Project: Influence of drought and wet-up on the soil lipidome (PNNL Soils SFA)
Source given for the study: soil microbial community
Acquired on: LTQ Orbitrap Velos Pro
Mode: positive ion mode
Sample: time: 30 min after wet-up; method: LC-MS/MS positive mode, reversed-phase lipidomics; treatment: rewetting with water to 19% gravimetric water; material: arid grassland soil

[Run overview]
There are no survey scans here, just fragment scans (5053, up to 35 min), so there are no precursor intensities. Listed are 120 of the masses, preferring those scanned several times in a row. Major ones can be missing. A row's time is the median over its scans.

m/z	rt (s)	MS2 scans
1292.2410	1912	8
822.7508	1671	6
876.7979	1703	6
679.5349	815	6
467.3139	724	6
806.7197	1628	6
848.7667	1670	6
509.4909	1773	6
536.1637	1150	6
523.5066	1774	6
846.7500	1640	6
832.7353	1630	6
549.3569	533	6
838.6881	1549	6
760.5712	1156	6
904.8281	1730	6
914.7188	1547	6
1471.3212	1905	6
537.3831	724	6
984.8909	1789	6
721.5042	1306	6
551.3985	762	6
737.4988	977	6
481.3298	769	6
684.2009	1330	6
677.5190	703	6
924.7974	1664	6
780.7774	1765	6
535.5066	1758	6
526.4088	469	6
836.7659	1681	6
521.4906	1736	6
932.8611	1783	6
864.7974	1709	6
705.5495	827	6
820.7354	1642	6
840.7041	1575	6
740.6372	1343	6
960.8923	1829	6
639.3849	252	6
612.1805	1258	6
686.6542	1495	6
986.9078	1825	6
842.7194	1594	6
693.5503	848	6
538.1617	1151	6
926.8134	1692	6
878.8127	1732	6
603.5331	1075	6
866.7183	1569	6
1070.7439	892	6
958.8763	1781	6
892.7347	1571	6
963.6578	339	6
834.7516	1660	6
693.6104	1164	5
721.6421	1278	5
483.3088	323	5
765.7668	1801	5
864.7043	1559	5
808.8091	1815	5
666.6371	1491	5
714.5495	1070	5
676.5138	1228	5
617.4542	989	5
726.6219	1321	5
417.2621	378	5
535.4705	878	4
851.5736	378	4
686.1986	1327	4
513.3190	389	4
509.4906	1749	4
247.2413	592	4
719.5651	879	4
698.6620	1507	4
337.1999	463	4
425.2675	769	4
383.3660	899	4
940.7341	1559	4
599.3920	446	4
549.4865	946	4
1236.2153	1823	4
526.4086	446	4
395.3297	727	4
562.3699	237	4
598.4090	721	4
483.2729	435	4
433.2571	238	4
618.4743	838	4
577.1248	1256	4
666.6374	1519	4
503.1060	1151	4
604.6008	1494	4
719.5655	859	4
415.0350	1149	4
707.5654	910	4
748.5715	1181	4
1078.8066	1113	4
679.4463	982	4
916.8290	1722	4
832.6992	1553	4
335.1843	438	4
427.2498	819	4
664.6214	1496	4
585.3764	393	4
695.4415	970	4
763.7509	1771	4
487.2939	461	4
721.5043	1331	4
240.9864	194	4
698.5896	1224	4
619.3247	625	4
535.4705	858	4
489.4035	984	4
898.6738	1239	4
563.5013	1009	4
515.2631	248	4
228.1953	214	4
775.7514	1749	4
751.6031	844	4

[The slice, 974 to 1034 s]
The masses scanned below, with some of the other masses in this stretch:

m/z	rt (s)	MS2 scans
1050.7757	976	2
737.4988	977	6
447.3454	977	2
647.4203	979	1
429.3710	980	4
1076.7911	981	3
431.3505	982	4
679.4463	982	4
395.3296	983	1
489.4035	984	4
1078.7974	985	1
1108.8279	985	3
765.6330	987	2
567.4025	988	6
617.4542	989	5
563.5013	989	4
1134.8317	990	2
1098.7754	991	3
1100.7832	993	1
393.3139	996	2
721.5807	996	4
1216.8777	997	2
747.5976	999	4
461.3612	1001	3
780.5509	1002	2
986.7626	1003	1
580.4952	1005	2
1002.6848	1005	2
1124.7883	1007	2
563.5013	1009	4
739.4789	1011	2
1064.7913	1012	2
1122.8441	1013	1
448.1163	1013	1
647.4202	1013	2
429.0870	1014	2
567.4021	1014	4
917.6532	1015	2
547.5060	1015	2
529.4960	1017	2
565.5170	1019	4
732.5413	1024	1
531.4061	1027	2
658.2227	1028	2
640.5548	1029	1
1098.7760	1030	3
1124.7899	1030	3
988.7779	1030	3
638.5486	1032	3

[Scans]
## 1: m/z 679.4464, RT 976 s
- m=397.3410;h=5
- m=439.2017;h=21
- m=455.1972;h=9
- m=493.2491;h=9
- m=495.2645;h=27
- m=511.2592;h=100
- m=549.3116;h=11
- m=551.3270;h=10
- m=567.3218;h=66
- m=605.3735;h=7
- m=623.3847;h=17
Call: Ion formula probably C42H64O5P+.
Ranked candidates for C42H63O5P [M+H]+: 0.14 CC(C)(C)c1ccc(OP(=O)(Oc2ccc(C(C)(C)C)cc2C(C)(C)C)Oc2ccc(C(C)(C)CO)cc2C(C)(C)C)c(C(C)(C)C)c1 (in silico); 0.86 not listed
Peak formulas, by exact mass: 623.3847 C38H56O5P+ loss of C4H8; 605.3735 C38H54O4P+ loss of C4H10O; 567.3218 C34H48O5P+; 551.3270 C34H48O4P+; 549.3116 C34H46O4P+; 511.2592 C30H40O5P+; 495.2645 C30H40O4P+; 493.2491 C30H38O4P+; 455.1972 C26H32O5P+; 439.2017 C26H32O4P+

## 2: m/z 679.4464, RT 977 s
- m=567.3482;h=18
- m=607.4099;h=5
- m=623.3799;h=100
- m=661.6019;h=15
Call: Ion formula probably C42H64O5P+. This scan alone may not settle the call.

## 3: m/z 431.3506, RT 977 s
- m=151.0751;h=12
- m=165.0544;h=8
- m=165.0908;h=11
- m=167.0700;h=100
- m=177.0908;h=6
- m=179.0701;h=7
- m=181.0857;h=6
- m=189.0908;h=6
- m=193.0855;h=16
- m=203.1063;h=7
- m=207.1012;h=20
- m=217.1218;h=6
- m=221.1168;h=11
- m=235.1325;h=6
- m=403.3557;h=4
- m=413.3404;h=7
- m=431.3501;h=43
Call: Composition C28H47O3+; not identified further.
Peak formulas, by exact mass: 431.3501 C28H47O3+ (precursor); 413.3404 C28H45O2+ loss of H2O; 403.3557 C27H47O2+ loss of CO; 235.1325 C14H19O3+; 221.1168 C13H17O3+; 217.1218 C14H17O2+; 207.1012 C12H15O3+; 203.1063 C13H15O2+; 193.0855 C11H13O3+; 189.0908 C12H13O2+; 181.0857 C10H13O3+; 179.0701 C10H11O3+; 177.0908 C11H13O2+; 167.0700 C9H11O3+; 165.0908 C10H13O2+; 165.0544 C9H9O3+; 151.0751 C9H11O2+

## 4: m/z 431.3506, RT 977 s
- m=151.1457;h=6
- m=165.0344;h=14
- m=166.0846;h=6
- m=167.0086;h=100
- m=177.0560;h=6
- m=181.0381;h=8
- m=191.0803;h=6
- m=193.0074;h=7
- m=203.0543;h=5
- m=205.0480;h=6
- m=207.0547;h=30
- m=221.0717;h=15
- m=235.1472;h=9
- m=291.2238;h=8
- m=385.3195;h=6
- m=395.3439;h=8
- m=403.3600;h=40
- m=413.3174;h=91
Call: Ion formula probably C28H47O3+. This scan alone may not settle the call. Much of the strong signal is not assigned to this ion.

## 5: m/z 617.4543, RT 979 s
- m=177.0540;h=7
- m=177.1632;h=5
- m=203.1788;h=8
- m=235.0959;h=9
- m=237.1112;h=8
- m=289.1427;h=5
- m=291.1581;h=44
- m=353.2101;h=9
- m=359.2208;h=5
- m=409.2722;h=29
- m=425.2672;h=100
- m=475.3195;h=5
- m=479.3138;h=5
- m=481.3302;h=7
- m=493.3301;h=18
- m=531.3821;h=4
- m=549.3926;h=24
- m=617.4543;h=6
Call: Neutral losses: C5H8 to 549.3926. Formula candidates: C41H61O4+ 0.89. The first would be C41H60O4 as [M+H]+. Under C41H61O4+: peaks explained: 549.3926 C36H53O4+, 531.3821 C36H51O3+, 493.3301 C32H45O4+, 481.3302 C31H45O4+, 479.3138 C31H43O4+, 475.3195 C32H43O3+, 425.2672 C27H37O4+, 409.2722 C27H37O3+, 359.2208 C22H31O4+, 353.2101 C23H29O3+, 291.1581 C17H23O4+, 289.1427 C17H21O4+, 237.1112 C13H17O4+, 235.0959 C13H15O4+, 203.1788 C15H23+, 177.1632 C13H21+, 177.0540 C10H9O3+. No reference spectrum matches.

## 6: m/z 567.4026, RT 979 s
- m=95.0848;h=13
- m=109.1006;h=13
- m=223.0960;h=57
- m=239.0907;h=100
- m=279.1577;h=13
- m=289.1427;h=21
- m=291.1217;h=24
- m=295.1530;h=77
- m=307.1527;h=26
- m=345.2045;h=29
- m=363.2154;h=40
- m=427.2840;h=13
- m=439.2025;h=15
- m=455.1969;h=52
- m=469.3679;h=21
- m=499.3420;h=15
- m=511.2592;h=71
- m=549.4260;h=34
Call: Ion C36H55O5+, likely [M+H]+ of C36H54O5; structure open.
Peak formulas, by exact mass: 427.2840 C27H39O4+; 363.2154 C21H31O5+; 345.2045 C21H29O4+; 307.1527 C17H23O5+; 295.1530 C16H23O5+; 291.1217 C16H19O5+; 289.1427 C17H21O4+; 279.1577 C16H23O4+; 239.0907 C12H15O5+; 223.0960 C12H15O4+; 109.1006 C8H13+; 95.0848 C7H11+

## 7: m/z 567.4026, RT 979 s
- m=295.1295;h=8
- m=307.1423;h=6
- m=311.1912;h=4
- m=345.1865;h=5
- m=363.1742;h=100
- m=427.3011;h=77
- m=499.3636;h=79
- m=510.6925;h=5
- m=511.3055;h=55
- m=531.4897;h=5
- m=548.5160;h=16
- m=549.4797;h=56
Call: Ion formula probably C36H55O5+. This scan alone may not settle the call. Much of the strong signal is not assigned to this ion.

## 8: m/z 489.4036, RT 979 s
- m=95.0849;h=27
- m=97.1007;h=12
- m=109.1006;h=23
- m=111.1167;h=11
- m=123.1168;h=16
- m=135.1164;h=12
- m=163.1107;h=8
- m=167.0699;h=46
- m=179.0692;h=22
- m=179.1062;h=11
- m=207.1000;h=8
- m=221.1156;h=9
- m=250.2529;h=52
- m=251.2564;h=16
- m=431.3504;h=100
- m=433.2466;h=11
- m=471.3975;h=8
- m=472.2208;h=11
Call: Ion formula probably C30H53N2O3+. This scan alone may not settle the call.
Peak formulas, by exact mass: 431.3504 C28H47O3+ loss of C2H6N2; 250.2529 C17H32N+; 221.1156 C13H17O3+; 207.1000 C12H15O3+; 179.1062 C11H15O2+; 179.0692 C10H11O3+; 167.0699 C9H11O3+; 163.1107 C11H15O+; 135.1164 C10H15+; 123.1168 C9H15+; 111.1167 C8H15+; 109.1006 C8H13+; 97.1007 C7H13+; 95.0849 C7H11+

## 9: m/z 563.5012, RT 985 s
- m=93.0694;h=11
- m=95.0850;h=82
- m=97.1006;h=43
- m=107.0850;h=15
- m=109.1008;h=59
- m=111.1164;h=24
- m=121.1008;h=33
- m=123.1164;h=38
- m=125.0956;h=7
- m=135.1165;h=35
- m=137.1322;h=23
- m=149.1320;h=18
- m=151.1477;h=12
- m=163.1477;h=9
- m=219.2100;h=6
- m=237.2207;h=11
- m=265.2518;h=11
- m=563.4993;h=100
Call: Composition C36H67O4+; not identified further. Class: Glycerolipids.
Peak formulas, by exact mass: 563.4993 C36H67O4+ (precursor); 265.2518 C18H33O+; 237.2207 C16H29O+; 219.2100 C16H27+; 163.1477 C12H19+; 151.1477 C11H19+; 149.1320 C11H17+; 137.1322 C10H17+; 135.1165 C10H15+; 125.0956 C8H13O+; 123.1164 C9H15+; 121.1008 C9H13+; 111.1164 C8H15+; 109.1008 C8H13+; 107.0850 C8H11+; 97.1006 C7H13+; 95.0850 C7H11+; 93.0694 C7H9+

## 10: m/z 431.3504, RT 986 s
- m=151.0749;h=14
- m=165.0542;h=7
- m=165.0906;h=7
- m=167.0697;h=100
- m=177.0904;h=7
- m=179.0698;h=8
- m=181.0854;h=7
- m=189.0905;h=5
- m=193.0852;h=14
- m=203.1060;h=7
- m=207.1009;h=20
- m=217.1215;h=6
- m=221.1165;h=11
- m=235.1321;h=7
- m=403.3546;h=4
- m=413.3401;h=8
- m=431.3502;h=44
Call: Composition C28H47O3+; not identified further.
Peak formulas, by exact mass: 431.3502 C28H47O3+ (precursor); 413.3401 C28H45O2+ loss of H2O; 403.3546 C27H47O2+ loss of CO; 235.1321 C14H19O3+; 221.1165 C13H17O3+; 217.1215 C14H17O2+; 207.1009 C12H15O3+; 203.1060 C13H15O2+; 193.0852 C11H13O3+; 189.0905 C12H13O2+; 181.0854 C10H13O3+; 179.0698 C10H11O3+; 177.0904 C11H13O2+; 167.0697 C9H11O3+; 165.0906 C10H13O2+; 165.0542 C9H9O3+; 151.0749 C9H11O2+

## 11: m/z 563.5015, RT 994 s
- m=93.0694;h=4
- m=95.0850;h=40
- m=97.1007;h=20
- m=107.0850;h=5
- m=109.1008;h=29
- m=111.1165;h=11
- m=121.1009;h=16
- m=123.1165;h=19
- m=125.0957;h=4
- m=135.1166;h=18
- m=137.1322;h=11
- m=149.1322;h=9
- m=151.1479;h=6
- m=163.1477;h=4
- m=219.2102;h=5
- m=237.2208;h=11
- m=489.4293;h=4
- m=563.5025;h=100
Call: Composition C36H67O4+; not identified further. Class: Glycerolipids.
Peak formulas, by exact mass: 563.5025 C36H67O4+ (precursor); 489.4293 C32H57O3+ loss of C4H10O; 237.2208 C16H29O+; 219.2102 C16H27+; 163.1477 C12H19+; 151.1479 C11H19+; 149.1322 C11H17+; 137.1322 C10H17+; 135.1166 C10H15+; 125.0957 C8H13O+; 123.1165 C9H15+; 121.1009 C9H13+; 111.1165 C8H15+; 109.1008 C8H13+; 107.0850 C8H11+; 97.1007 C7H13+; 95.0850 C7H11+; 93.0694 C7H9+

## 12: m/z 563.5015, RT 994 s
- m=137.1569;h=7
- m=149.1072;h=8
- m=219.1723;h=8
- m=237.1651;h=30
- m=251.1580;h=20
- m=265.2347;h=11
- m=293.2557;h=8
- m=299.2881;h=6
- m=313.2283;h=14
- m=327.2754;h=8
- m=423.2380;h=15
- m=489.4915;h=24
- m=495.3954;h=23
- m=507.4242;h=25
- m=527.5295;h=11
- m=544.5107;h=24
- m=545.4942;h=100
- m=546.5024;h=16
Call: Ion formula probably C36H67O4+. This scan alone may not settle the call.

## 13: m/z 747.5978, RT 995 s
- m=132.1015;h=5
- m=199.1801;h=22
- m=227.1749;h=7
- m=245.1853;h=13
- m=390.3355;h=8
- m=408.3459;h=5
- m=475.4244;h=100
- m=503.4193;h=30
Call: Formula candidates: C41H84N2O7P+ 0.71. The first would be C41H83N2O7P as [M+H]+. Under C41H84N2O7P+: assigned product ions: 503.4193 C29H60O4P+, 475.4244 C28H60O3P+, 408.3459 C25H46NO3+, 390.3355 C25H44NO2+, 245.1853 C12H25N2O3+, 227.1749 C12H23N2O2+, 199.1801 C11H23N2O+, 132.1015 C6H14NO2+. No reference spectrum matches.

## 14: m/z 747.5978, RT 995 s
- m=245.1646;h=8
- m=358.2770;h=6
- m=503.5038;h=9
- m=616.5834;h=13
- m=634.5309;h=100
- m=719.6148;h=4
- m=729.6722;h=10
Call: Formula candidates: C41H84N2O7P+ 0.72. The first would be C41H83N2O7P as [M+H]+. Under C41H84N2O7P+: fragments: 634.5309 C39H73NO3P+, 245.1646 C15H21N2O+. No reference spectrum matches.

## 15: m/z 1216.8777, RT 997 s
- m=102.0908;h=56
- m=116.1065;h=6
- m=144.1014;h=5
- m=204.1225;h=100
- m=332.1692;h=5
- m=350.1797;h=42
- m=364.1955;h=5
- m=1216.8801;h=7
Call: Fragments with one fitting formula: 116.1065 C6H14NO+, 102.0908 C5H12NO+. Formula: undetermined. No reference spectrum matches.

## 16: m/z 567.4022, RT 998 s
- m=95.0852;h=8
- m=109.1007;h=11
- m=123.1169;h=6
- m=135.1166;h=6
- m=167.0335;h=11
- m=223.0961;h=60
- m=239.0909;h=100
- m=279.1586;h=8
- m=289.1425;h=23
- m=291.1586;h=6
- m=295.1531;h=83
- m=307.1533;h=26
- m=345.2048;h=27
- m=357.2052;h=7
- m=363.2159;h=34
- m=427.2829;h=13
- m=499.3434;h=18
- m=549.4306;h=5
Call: Tentatively Furoadhyperforin B, CCC(C)C(=O)C12C(=O)C3=C(OC(C(C)(C)O)C3)C(CC=C(C)C)(CC(CC=C(C)C)C1(C)CCC=C(C)C)C2=O or a related isomer (C36H54O5, [M+H]+). Class: Prenol lipids.
Peak formulas, by exact mass: 427.2829 C27H39O4+; 363.2159 C21H31O5+; 357.2052 C22H29O4+; 345.2048 C21H29O4+; 307.1533 C17H23O5+; 295.1531 C16H23O5+; 291.1586 C17H23O4+; 289.1425 C17H21O4+; 279.1586 C16H23O4+; 239.0909 C12H15O5+; 223.0961 C12H15O4+; 167.0335 C8H7O4+; 135.1166 C10H15+; 123.1169 C9H15+; 109.1007 C8H13+; 95.0852 C7H11+

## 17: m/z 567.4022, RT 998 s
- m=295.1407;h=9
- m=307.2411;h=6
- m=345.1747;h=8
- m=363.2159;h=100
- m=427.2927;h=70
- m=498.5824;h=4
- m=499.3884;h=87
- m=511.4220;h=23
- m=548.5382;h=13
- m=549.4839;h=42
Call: Ion formula probably C36H55O5+. Much of the strong signal is not assigned to this ion.

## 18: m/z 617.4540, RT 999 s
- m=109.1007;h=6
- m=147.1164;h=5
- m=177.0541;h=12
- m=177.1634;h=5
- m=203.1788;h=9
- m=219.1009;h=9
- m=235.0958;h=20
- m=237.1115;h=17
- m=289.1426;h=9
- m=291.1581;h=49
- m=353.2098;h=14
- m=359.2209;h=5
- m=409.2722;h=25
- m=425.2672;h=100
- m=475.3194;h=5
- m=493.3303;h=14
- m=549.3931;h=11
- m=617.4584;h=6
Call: Neutral losses: C5H8 to 549.3931. Formula candidates: C41H61O4+ 0.89. The first would be C41H60O4 as [M+H]+. Under C41H61O4+: assigned product ions: 549.3931 C36H53O4+, 493.3303 C32H45O4+, 475.3194 C32H43O3+, 425.2672 C27H37O4+, 409.2722 C27H37O3+, 359.2209 C22H31O4+, 353.2098 C23H29O3+, 291.1581 C17H23O4+, 289.1426 C17H21O4+, 237.1115 C13H17O4+, 235.0958 C13H15O4+, 219.1009 C13H15O3+, 203.1788 C15H23+, 177.1634 C13H21+, 177.0541 C10H9O3+, 147.1164 C11H15+, 109.1007 C8H13+. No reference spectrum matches.

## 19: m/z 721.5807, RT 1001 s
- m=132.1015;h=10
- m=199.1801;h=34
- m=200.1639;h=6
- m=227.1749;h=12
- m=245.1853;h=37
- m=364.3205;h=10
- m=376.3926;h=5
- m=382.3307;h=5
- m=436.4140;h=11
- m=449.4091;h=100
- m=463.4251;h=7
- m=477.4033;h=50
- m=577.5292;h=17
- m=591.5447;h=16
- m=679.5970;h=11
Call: Fragments with one fitting formula: 132.1015 C6H14NO2+. Formula candidates: C41H77N4O6+ 0.18. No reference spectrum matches.

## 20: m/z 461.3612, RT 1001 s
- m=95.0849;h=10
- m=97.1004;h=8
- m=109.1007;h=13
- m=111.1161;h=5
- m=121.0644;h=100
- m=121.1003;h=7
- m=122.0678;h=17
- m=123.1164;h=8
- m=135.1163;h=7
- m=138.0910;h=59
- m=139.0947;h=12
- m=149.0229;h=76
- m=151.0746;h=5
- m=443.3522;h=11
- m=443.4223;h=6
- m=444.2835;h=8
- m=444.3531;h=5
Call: Ion C29H49O4+, likely [M+H]+ of C29H48O4; structure open.
Peak formulas, by exact mass: 151.0746 C9H11O2+; 149.0229 C8H5O3+; 135.1163 C10H15+; 123.1164 C9H15+; 121.1003 C9H13+; 121.0644 C8H9O+; 111.1161 C8H15+; 109.1007 C8H13+; 97.1004 C7H13+; 95.0849 C7H11+

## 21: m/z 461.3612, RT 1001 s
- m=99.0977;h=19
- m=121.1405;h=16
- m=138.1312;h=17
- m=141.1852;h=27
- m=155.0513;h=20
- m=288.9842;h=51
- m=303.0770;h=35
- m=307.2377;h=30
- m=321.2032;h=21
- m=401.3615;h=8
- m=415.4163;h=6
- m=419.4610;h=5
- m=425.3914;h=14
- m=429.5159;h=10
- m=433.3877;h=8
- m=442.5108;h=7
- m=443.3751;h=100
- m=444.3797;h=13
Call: Composition C29H49O4+; not identified further. This scan alone may not settle the call. Much of the strong signal is not assigned to this ion.

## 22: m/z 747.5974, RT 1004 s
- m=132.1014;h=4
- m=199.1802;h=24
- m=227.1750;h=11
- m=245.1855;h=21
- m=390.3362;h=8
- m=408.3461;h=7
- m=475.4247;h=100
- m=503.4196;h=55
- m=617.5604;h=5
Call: Formula candidates: C41H84N2O7P+ 0.58. The first would be C41H83N2O7P as [M+H]+. Under C41H84N2O7P+: assigned ions: 503.4196 C29H60O4P+, 475.4247 C28H60O3P+, 408.3461 C25H46NO3+, 390.3362 C25H44NO2+, 245.1855 C12H25N2O3+, 227.1750 C12H23N2O2+, 199.1802 C11H23N2O+, 132.1014 C6H14NO2+. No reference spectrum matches.

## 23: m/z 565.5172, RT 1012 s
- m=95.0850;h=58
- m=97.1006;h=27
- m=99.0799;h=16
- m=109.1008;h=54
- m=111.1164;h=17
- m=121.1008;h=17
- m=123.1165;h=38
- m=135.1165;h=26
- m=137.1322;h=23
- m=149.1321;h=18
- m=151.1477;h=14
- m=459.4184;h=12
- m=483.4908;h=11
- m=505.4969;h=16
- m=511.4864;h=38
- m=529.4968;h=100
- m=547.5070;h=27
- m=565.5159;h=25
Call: Composition C36H69O4+; not identified further. Class: Fatty Acyls.
Peak formulas, by exact mass: 565.5159 C36H69O4+ (precursor); 547.5070 C36H67O3+ loss of H2O; 529.4968 C36H65O2+ loss of 2 H2O; 511.4864 C36H63O+ loss of 3 H2O; 505.4969 C34H65O2+ loss of C2H4O2; 483.4908 C35H63+; 151.1477 C11H19+; 149.1321 C11H17+; 137.1322 C10H17+; 135.1165 C10H15+; 123.1165 C9H15+; 121.1008 C9H13+; 111.1164 C8H15+; 109.1008 C8H13+; 99.0799 C6H11O+; 97.1006 C7H13+; 95.0850 C7H11+

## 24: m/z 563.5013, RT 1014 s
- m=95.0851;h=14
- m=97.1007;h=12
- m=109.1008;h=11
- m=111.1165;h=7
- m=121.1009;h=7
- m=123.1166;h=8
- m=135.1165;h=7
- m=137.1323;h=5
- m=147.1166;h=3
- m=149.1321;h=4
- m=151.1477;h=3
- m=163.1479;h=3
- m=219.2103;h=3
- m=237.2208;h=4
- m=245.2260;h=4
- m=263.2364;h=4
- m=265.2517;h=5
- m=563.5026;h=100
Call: Composition C36H67O4+; not identified further.
Peak formulas, by exact mass: 563.5026 C36H67O4+ (precursor); 265.2517 C18H33O+; 263.2364 C18H31O+; 245.2260 C18H29+; 237.2208 C16H29O+; 219.2103 C16H27+; 163.1479 C12H19+; 151.1477 C11H19+; 149.1321 C11H17+; 147.1166 C11H15+; 137.1323 C10H17+; 135.1165 C10H15+; 123.1166 C9H15+; 121.1009 C9H13+; 111.1165 C8H15+; 109.1008 C8H13+; 97.1007 C7H13+; 95.0851 C7H11+

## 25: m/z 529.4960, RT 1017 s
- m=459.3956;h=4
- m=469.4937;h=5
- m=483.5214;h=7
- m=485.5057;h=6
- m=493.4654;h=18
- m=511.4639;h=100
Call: Ion formula probably C36H65O2+. This scan alone may not settle the call. Much of the strong signal is not assigned to this ion.

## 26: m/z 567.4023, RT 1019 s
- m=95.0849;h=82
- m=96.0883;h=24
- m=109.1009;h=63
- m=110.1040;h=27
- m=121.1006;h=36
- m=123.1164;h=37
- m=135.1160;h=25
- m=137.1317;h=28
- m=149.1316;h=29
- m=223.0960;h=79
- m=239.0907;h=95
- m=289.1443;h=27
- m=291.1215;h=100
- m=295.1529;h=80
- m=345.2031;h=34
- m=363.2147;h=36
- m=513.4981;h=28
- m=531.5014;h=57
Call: Ion C36H55O5+, likely [M+H]+ of C36H54O5; structure open.
Peak formulas, by exact mass: 363.2147 C21H31O5+; 295.1529 C16H23O5+; 291.1215 C16H19O5+; 239.0907 C12H15O5+; 223.0960 C12H15O4+; 149.1316 C11H17+; 137.1317 C10H17+; 135.1160 C10H15+; 123.1164 C9H15+; 121.1006 C9H13+; 109.1009 C8H13+; 95.0849 C7H11+

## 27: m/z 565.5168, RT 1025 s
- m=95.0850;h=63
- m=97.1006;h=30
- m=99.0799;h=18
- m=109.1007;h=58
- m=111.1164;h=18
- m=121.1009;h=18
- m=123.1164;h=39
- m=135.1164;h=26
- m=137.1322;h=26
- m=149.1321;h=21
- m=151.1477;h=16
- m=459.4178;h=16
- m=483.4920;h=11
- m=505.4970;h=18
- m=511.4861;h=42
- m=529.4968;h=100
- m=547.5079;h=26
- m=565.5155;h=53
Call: Composition C36H69O4+; not identified further.
Peak formulas, by exact mass: 565.5155 C36H69O4+ (precursor); 547.5079 C36H67O3+ loss of H2O; 529.4968 C36H65O2+ loss of 2 H2O; 511.4861 C36H63O+ loss of 3 H2O; 505.4970 C34H65O2+ loss of C2H4O2; 483.4920 C35H63+; 151.1477 C11H19+; 149.1321 C11H17+; 137.1322 C10H17+; 135.1164 C10H15+; 123.1164 C9H15+; 121.1009 C9H13+; 111.1164 C8H15+; 109.1007 C8H13+; 99.0799 C6H11O+; 97.1006 C7H13+; 95.0850 C7H11+

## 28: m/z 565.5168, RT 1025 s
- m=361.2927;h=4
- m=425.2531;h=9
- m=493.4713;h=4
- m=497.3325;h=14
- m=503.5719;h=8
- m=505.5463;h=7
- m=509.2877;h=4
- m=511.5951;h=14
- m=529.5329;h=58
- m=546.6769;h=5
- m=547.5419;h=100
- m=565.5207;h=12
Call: Composition C36H69O4+; not identified further. This scan alone may not settle the call. Much of the strong signal is not assigned to this ion.

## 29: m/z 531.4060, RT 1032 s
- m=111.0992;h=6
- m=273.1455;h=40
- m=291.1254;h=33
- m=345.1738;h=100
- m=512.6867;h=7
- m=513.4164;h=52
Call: Ion formula probably C30H59O5S+. This scan alone may not settle the call. Much of the strong signal is not assigned to this ion.

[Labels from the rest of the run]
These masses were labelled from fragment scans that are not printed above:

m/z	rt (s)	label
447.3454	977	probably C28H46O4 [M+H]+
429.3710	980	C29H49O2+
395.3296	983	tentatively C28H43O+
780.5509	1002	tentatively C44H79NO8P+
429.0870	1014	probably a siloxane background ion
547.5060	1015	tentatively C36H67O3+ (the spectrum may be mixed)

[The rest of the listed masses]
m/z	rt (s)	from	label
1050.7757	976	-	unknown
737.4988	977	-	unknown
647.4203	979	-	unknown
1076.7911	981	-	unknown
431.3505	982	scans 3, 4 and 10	C28H47O3+
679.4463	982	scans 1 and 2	tentatively C42H64O5P+
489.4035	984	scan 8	tentatively C30H53N2O3+
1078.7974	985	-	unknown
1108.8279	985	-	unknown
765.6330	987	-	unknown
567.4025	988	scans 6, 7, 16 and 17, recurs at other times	tentatively Furoadhyperforin B or an isomer, C36H54O5 [M+H]+ (perhaps background, or a peak's tail)
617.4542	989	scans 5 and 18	unknown
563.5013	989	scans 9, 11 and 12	C36H67O4+
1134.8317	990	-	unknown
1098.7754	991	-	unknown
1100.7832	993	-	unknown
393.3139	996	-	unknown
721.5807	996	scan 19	unknown
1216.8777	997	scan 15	unknown
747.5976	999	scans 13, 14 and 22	unknown
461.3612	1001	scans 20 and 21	probably C29H48O4 [M+H]+
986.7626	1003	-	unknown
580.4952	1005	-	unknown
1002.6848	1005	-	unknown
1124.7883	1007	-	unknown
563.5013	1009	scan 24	C36H67O4+
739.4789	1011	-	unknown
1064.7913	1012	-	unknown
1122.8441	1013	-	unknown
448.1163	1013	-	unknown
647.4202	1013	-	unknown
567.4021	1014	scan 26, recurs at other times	probably C36H54O5 [M+H]+ (perhaps background, or a peak's tail)
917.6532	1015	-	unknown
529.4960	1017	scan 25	tentatively C36H65O2+ (the spectrum may be mixed)
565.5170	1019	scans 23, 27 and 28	C36H69O4+
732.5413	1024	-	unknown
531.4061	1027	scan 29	tentatively C30H59O5S+ (the spectrum may be mixed)
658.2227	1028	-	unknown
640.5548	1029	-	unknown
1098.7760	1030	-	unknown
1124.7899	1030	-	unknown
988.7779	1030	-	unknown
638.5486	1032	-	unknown